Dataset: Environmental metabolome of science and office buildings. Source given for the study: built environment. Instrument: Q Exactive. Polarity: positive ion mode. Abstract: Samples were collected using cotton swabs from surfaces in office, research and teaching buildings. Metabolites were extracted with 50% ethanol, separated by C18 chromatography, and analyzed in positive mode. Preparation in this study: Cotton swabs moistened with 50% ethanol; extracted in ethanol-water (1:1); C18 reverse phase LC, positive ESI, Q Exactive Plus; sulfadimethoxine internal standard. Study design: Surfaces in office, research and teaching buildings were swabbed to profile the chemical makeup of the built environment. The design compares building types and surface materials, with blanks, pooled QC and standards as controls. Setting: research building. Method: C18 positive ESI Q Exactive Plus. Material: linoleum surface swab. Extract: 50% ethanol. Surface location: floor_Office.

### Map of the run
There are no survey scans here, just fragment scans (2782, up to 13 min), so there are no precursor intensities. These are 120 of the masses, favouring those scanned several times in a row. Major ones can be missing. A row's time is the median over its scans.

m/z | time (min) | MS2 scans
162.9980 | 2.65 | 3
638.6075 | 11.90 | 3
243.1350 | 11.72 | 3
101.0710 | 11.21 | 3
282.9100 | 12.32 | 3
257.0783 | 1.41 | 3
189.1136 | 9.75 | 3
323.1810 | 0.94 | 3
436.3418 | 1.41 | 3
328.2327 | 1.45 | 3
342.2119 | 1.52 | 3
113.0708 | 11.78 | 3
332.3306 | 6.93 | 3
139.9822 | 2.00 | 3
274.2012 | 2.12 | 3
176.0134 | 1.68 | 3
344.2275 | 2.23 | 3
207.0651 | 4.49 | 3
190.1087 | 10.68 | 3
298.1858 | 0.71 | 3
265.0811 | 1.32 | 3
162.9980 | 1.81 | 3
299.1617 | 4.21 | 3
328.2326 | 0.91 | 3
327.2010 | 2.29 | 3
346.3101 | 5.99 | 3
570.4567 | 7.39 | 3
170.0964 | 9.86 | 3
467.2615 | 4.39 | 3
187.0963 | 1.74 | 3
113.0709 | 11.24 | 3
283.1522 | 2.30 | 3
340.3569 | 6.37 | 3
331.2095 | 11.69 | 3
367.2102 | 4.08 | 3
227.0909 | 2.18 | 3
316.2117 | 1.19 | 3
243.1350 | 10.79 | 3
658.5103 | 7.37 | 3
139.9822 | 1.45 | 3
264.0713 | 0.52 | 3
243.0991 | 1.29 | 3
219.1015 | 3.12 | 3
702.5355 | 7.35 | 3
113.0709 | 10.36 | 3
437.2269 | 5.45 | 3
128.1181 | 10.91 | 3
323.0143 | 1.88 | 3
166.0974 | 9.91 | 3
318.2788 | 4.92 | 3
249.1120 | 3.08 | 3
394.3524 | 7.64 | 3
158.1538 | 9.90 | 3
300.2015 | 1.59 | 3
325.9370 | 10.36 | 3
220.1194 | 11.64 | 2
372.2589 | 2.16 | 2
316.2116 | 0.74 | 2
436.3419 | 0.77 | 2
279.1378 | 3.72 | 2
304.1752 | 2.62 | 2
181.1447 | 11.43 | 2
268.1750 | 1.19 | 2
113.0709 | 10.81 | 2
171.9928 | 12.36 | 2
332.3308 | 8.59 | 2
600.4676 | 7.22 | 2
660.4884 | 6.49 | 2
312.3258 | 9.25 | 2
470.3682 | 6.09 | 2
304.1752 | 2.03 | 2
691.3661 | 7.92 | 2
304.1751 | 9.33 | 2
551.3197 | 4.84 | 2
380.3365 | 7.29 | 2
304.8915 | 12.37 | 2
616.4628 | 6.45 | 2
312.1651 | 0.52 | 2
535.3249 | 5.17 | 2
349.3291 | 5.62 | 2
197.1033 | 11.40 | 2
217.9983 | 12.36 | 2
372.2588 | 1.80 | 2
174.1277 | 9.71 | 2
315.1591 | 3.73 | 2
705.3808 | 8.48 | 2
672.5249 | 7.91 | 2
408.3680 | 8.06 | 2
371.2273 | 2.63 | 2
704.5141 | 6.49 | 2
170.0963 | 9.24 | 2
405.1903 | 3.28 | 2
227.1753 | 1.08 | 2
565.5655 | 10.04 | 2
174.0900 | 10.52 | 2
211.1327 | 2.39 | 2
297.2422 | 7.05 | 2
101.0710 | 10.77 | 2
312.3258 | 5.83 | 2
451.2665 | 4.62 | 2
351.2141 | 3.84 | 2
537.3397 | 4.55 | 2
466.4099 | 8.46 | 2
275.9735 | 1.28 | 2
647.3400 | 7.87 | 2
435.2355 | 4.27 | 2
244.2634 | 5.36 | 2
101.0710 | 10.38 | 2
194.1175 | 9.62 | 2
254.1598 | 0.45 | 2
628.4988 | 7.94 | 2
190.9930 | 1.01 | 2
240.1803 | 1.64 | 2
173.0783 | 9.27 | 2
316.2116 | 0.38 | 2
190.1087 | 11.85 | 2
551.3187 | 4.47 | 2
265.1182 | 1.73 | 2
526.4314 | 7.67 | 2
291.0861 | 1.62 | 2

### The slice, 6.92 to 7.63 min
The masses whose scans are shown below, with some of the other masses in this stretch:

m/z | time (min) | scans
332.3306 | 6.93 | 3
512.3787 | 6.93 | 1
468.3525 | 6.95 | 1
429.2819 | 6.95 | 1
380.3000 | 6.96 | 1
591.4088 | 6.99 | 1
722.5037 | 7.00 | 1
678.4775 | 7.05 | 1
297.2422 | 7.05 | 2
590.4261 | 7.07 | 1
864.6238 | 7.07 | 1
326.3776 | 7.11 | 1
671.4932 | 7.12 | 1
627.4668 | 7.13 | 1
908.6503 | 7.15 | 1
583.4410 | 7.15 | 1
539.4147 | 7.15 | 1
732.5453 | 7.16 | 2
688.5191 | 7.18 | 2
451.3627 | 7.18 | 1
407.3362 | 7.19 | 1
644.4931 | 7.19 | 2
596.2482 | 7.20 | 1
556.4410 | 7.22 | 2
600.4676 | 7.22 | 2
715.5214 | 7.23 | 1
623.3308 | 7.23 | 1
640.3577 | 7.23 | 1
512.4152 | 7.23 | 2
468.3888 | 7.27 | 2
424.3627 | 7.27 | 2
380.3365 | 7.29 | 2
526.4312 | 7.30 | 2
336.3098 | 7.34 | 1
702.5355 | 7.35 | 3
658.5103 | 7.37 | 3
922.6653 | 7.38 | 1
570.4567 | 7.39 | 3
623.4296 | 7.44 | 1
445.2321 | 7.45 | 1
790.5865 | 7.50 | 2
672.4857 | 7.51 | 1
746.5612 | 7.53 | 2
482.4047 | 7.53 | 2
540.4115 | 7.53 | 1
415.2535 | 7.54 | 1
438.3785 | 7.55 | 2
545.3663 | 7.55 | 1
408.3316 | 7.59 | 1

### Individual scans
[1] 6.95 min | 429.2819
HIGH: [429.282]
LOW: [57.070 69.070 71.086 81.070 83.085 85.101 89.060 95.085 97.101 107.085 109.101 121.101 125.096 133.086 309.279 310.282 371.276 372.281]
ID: Ion C21H42NaO7+, likely [M+Na]+ of C21H42O7; structure open. This ion alone may not settle the call. (p = 0.90)

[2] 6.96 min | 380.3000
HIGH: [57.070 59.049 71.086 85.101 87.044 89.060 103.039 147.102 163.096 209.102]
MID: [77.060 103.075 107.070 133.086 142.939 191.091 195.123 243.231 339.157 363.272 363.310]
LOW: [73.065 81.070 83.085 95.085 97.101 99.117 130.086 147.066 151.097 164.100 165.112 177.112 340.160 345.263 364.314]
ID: Peaks explained: 163.096 C7H15O4+, 103.039 C4H7O3+, 89.060 C4H9O2+, 87.044 C4H7O2+, 71.086 C5H11+, 57.070 C4H9+. Ion C19H42NO6+, likely [M+NH4]+ of C19H38O6; structure open. (p = 0.97). Likely class: Carboxylic acids and derivatives.
Chance of each structure for C19H38O6 [M+NH4]+:
- 2-[2-[2-(2-undecoxyethoxy)ethoxy]ethoxy]acetic acid, CCCCCCCCCCCOCCOCCOCCOCC(=O)O, p=41%
- none of these, p=59%

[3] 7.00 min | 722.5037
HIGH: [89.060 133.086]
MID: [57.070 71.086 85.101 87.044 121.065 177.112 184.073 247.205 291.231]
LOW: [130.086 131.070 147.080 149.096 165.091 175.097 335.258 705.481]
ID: Fragment formulas: 291.231 C19H31O2+, 133.086 C6H13O3+, 89.060 C4H9O2+, 87.044 C4H7O2+, 85.101 C6H13+, 71.086 C5H11+. Composition C37H72NO12+; not identified further. (p = 0.98) Likely class: Phenol ethers.

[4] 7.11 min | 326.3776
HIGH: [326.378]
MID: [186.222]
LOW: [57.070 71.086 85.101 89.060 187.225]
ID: Peaks explained: 186.222 C12H28N+, 85.101 C6H13+, 71.086 C5H11+, 57.070 C4H9+. Didecyl-dimethylammonium, CCCCCCCCCC[N+](C)(C)CCCCCCCCCC or a close isomer (C22H48N, [M]+). (p = 0.93) Likely class: Organonitrogen compounds.

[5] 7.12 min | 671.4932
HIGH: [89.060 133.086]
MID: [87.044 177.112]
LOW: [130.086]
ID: Assigned ions: 177.112 C8H17O4+, 133.086 C6H13O3+, 89.060 C4H9O2+, 87.044 C4H7O2+. Ion C34H71O12+, likely [M+H]+ of C34H70O12; structure open. (p = 0.90). Likely class: Organooxygen compounds.
Chance of each structure for C34H70O12 [M+H]+:
- CCCCCCCCCCCCOCCOCCOCCOCCOCCOCCOCCOCCOCCOCCOCCO, p=52%
- none of these, p=48%

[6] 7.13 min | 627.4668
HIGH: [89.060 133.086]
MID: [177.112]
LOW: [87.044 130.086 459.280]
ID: Assigned product ions: 133.086 C6H13O3+, 89.060 C4H9O2+. Tentatively CCCCCCCCCCCCOCCOCCOCCOCCOCCOCCOCCOCCOCCOCCO or a related isomer (C32H66O11, [M+H]+). (p = 0.54) Likely class: Organooxygen compounds.

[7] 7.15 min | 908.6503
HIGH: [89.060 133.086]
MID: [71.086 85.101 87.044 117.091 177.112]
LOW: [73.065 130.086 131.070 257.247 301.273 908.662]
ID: Ion C44H94NO17+, likely [M+NH4]+ of C44H90O17; structure open. (p = 0.94) Likely class: Organooxygen compounds.

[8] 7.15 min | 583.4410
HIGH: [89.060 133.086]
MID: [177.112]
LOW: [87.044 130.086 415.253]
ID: Assigned product ions: 177.112 C8H17O4+, 133.086 C6H13O3+, 89.060 C4H9O2+. Likely Polidocanol, CCCCCCCCCCCCOCCOCCOCCOCCOCCOCCOCCOCCOCCO or a close isomer (C30H62O10, [M+H]+). (p = 0.83) Likely class: Organooxygen compounds.

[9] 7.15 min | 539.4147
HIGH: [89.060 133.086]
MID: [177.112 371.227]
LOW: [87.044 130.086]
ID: Fragments: 371.227 C16H35O9+, 177.112 C8H17O4+, 133.086 C6H13O3+, 89.060 C4H9O2+, 87.044 C4H7O2+. Likely Octaethylene glycol monododecyl ether, CCCCCCCCCCCCOCCOCCOCCOCCOCCOCCOCCOCCO or a close isomer (C28H58O9, [M+H]+). (p = 0.79) Likely class: Organooxygen compounds.

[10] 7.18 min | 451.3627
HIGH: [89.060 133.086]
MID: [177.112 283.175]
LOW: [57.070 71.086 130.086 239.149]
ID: Peaks explained: 283.175 C12H27O7+, 239.149 C10H23O6+, 71.086 C5H11+, 57.070 C4H9+. Tentatively Hexaethylene glycol monododecyl ether, CCCCCCCCCCCCOCCOCCOCCOCCOCCOCCO or a related isomer (C24H50O7, [M+H]+). (p = 0.55) Likely class: Organooxygen compounds.

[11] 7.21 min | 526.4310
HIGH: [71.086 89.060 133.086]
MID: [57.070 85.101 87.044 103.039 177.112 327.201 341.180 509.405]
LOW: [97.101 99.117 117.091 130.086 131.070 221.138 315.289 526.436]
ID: Neutral losses: NH3 to 509.405. Fragment formulas: 71.086 C5H11+, 57.070 C4H9+. Tentatively CCCCCCCCCCCCCOCCOCCOCCOCCOCCOCCOCCO or a related isomer (C27H56O8, [M+NH4]+). (p = 0.67) Likely class: Organooxygen compounds.

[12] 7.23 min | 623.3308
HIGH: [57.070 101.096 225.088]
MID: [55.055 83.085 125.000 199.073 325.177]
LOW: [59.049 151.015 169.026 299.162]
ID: Fragments with one fitting formula: 101.096 C6H13O+, 83.085 C6H11+, 59.049 C3H7O+, 57.070 C4H9+, 55.055 C4H7+. Formula: undetermined. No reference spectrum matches.

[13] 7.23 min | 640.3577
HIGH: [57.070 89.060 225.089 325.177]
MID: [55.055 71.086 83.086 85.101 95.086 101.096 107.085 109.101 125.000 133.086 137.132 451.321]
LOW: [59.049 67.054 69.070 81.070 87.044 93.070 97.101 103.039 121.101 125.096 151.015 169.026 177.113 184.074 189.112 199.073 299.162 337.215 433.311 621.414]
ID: Fragments with one fitting formula: 133.086 C6H13O3+, 101.096 C6H13O+, 89.060 C4H9O2+, 83.086 C6H11+, 57.070 C4H9+. Possible markers: 133.086 (polyethylene glycol unit), 89.060 (polyethylene glycol unit). Formula: undetermined. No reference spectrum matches.

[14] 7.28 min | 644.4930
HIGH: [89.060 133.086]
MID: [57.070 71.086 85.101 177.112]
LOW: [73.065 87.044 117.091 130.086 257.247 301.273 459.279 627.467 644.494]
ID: Appears at about the same time as scan 6, and together they fit one molecule, C32H66O11, as [M+H]+ there and [M+NH4]+ here. Assigned product ions: 133.086 C6H13O3+, 89.060 C4H9O2+, 71.086 C5H11+, 57.070 C4H9+. Tentatively CCCCCCCCCCCCOCCOCCOCCOCCOCCOCCOCCOCCOCCOCCO or a related isomer (C32H66O11, [M+NH4]+). (p = 0.53) Likely class: Organooxygen compounds.

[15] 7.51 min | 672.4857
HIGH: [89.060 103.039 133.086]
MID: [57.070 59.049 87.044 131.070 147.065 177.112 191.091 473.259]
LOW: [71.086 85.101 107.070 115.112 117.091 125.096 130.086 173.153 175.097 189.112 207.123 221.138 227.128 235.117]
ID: Peaks explained: 133.086 C6H13O3+, 103.039 C4H7O3+, 89.060 C4H9O2+, 59.049 C3H7O+. Ion C33H70NO12+, likely [M+NH4]+ of C33H66O12; structure open. (p = 0.97) Likely class: Carboxylic acids and derivatives.

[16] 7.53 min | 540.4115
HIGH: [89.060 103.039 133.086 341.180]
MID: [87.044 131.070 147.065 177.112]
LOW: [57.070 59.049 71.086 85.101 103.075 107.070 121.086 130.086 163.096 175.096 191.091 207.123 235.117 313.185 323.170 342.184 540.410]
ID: Tentatively CCCCCCCCCCCCCOCCOCCOCCOCCOCCOCCOCC(=O)O or a related isomer (C27H54O9, [M+NH4]+). (p = 0.65) Likely class: Carboxylic acids and derivatives.

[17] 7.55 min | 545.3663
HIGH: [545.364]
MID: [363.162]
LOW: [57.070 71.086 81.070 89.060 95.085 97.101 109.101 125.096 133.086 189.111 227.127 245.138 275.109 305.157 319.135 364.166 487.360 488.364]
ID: Elutes with scan 16, and the two masses fit one molecule, C27H54O9, as [M+NH4]+ there and [M+Na]+ here. Peaks explained: 487.360 C25H52NaO7+, 363.162 C14H28NaO9+. Tentatively CCCCCCCCCCCCCOCCOCCOCCOCCOCCOCCOCC(=O)O or a related isomer (C27H54O9, [M+Na]+). (p = 0.60) Likely class: Carboxylic acids and derivatives.

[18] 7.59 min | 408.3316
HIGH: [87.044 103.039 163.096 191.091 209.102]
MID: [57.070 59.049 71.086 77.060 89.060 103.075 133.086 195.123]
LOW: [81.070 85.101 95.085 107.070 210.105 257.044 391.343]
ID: Assigned ions: 209.102 C8H17O6+, 191.091 C8H15O5+, 163.096 C7H15O4+, 103.039 C4H7O3+, 87.044 C4H7O2+, 77.060 C3H9O2+. Ion C21H46NO6+, likely [M+NH4]+ of C21H42O6; structure open. (p = 0.96)

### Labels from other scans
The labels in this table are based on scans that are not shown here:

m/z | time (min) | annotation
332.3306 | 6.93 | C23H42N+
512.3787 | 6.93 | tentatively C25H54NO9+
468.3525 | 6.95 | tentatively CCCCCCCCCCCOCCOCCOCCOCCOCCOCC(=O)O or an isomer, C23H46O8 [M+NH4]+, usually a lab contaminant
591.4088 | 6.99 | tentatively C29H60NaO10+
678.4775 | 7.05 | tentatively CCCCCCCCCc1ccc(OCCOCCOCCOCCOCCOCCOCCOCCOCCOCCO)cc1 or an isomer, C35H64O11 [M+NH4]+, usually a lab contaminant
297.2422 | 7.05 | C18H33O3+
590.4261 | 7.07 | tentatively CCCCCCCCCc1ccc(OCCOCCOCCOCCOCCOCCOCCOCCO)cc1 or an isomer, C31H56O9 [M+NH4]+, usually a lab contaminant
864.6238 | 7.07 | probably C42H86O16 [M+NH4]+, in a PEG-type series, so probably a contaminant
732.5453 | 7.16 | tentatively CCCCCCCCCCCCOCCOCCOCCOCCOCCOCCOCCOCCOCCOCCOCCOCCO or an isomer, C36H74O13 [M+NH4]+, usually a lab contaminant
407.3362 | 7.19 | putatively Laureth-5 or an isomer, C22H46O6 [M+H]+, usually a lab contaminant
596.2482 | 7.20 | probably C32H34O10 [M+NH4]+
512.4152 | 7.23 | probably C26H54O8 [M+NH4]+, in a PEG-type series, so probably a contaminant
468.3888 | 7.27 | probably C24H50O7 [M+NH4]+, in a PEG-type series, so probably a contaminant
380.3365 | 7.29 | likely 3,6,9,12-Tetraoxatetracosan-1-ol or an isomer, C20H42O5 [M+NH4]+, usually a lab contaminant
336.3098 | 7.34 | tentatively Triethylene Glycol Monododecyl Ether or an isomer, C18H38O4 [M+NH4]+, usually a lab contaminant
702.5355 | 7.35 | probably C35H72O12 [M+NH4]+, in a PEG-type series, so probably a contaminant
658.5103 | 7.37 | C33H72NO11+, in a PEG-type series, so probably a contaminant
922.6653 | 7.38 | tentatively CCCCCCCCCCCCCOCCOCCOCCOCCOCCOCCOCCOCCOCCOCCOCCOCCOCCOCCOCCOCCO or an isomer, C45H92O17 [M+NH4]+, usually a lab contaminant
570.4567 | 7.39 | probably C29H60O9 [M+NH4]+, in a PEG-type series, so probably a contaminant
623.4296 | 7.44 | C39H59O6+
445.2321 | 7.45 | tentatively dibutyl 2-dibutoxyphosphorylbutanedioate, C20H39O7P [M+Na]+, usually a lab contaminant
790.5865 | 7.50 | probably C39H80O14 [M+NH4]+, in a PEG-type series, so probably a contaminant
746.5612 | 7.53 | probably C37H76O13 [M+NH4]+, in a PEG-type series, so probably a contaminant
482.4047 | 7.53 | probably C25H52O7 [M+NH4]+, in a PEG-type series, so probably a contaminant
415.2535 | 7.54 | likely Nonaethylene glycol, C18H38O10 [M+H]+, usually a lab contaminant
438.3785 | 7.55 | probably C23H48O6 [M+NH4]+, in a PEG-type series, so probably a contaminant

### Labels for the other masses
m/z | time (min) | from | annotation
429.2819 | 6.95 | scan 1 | probably C21H42O7 [M+Na]+
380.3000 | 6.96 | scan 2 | probably C19H38O6 [M+NH4]+
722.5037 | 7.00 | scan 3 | C37H72NO12+, in a PEG-type series, so probably a contaminant
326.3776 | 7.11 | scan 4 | Didecyl-dimethylammonium or an isomer, C22H48N [M]+, usually a lab contaminant
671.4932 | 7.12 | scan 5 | probably C34H70O12 [M+H]+, in a PEG-type series, so probably a contaminant
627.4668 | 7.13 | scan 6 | tentatively CCCCCCCCCCCCOCCOCCOCCOCCOCCOCCOCCOCCOCCOCCO or an isomer, C32H66O11 [M+H]+, usually a lab contaminant
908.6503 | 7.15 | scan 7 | probably C44H90O17 [M+NH4]+, in a PEG-type series, so probably a contaminant
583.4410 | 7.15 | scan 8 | likely Polidocanol or an isomer, C30H62O10 [M+H]+, usually a lab contaminant
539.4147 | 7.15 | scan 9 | likely Octaethylene glycol monododecyl ether or an isomer, C28H58O9 [M+H]+, usually a lab contaminant
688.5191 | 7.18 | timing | probably [M+NH4]+ of the molecule that gives 671.4932 (C34H70O12), in a PEG-type series, so probably a contaminant
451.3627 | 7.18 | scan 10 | tentatively Hexaethylene glycol monododecyl ether or an isomer, C24H50O7 [M+H]+, usually a lab contaminant
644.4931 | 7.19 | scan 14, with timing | probably [M+NH4]+ of the molecule that gives 627.4668 (tentatively CCCCCCCCCCCCOCCOCCOCCOCCOCCOCCOCCOCCOCCOCCO or an isomer), usually a lab contaminant
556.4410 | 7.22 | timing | probably [M+NH4]+ of the molecule that gives 539.4147 (likely Octaethylene glycol monododecyl ether or an isomer), usually a lab contaminant
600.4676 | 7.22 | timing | probably [M+NH4]+ of the molecule that gives 583.4410 (likely Polidocanol or an isomer), usually a lab contaminant
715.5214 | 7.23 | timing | probably [M+H]+ of the molecule that gives 732.5453 (C36H74O13), usually a lab contaminant
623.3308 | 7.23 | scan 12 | unassigned
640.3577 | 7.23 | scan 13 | unassigned
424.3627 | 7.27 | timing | probably [M+NH4]+ of the molecule that gives 407.3362 (putatively Laureth-5 or an isomer), usually a lab contaminant
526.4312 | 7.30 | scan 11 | tentatively CCCCCCCCCCCCCOCCOCCOCCOCCOCCOCCOCCO or an isomer, C27H56O8 [M+NH4]+, usually a lab contaminant
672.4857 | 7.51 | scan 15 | probably C33H66O12 [M+NH4]+, in a PEG-type series, so probably a contaminant
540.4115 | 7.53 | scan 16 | tentatively CCCCCCCCCCCCCOCCOCCOCCOCCOCCOCCOCC(=O)O or an isomer, C27H54O9 [M+NH4]+, usually a lab contaminant
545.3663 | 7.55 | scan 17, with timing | probably [M+Na]+ of the molecule that gives 540.4115 (tentatively CCCCCCCCCCCCCOCCOCCOCCOCCOCCOCCOCC(=O)O or an isomer), usually a lab contaminant
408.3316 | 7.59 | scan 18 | probably C21H42O6 [M+NH4]+, in a PEG-type series, so probably a contaminant

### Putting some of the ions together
- At 7.12 min, 2 masses probably come from one molecule, C34H70O12, in a PEG-type series, so probably a contaminant: 671.4932 [M+H]+ and 688.5191 [M+NH4]+.
- At 7.13 min, 2 masses probably come from one molecule, tentatively CCCCCCCCCCCCOCCOCCOCCOCCOCCOCCOCCOCCOCCOCCO or an isomer (C32H66O11), usually a lab contaminant: 627.4668 [M+H]+ and 644.4931 [M+NH4]+.
- At 7.15 min, 2 masses probably come from one molecule, likely Polidocanol or an isomer (C30H62O10), usually a lab contaminant: 583.4410 [M+H]+ and 600.4676 [M+NH4]+.
- At 7.15 min, 2 masses probably come from one molecule, likely Octaethylene glycol monododecyl ether or an isomer (C28H58O9), usually a lab contaminant: 539.4147 [M+H]+ and 556.4410 [M+NH4]+.
- At 7.16 min, 2 masses probably come from one molecule, tentatively CCCCCCCCCCCCOCCOCCOCCOCCOCCOCCOCCOCCOCCOCCOCCOCCO or an isomer (C36H74O13), usually a lab contaminant: 732.5453 [M+NH4]+ and 715.5214 [M+H]+.
- At 7.19 min, 2 masses probably come from one molecule, putatively Laureth-5 or an isomer (C22H46O6), usually a lab contaminant: 407.3362 [M+H]+ and 424.3627 [M+NH4]+.
- At 7.53 min, 2 masses probably come from one molecule, tentatively CCCCCCCCCCCCCOCCOCCOCCOCCOCCOCCOCC(=O)O or an isomer (C27H54O9), usually a lab contaminant: 540.4115 [M+NH4]+ and 545.3663 [M+Na]+.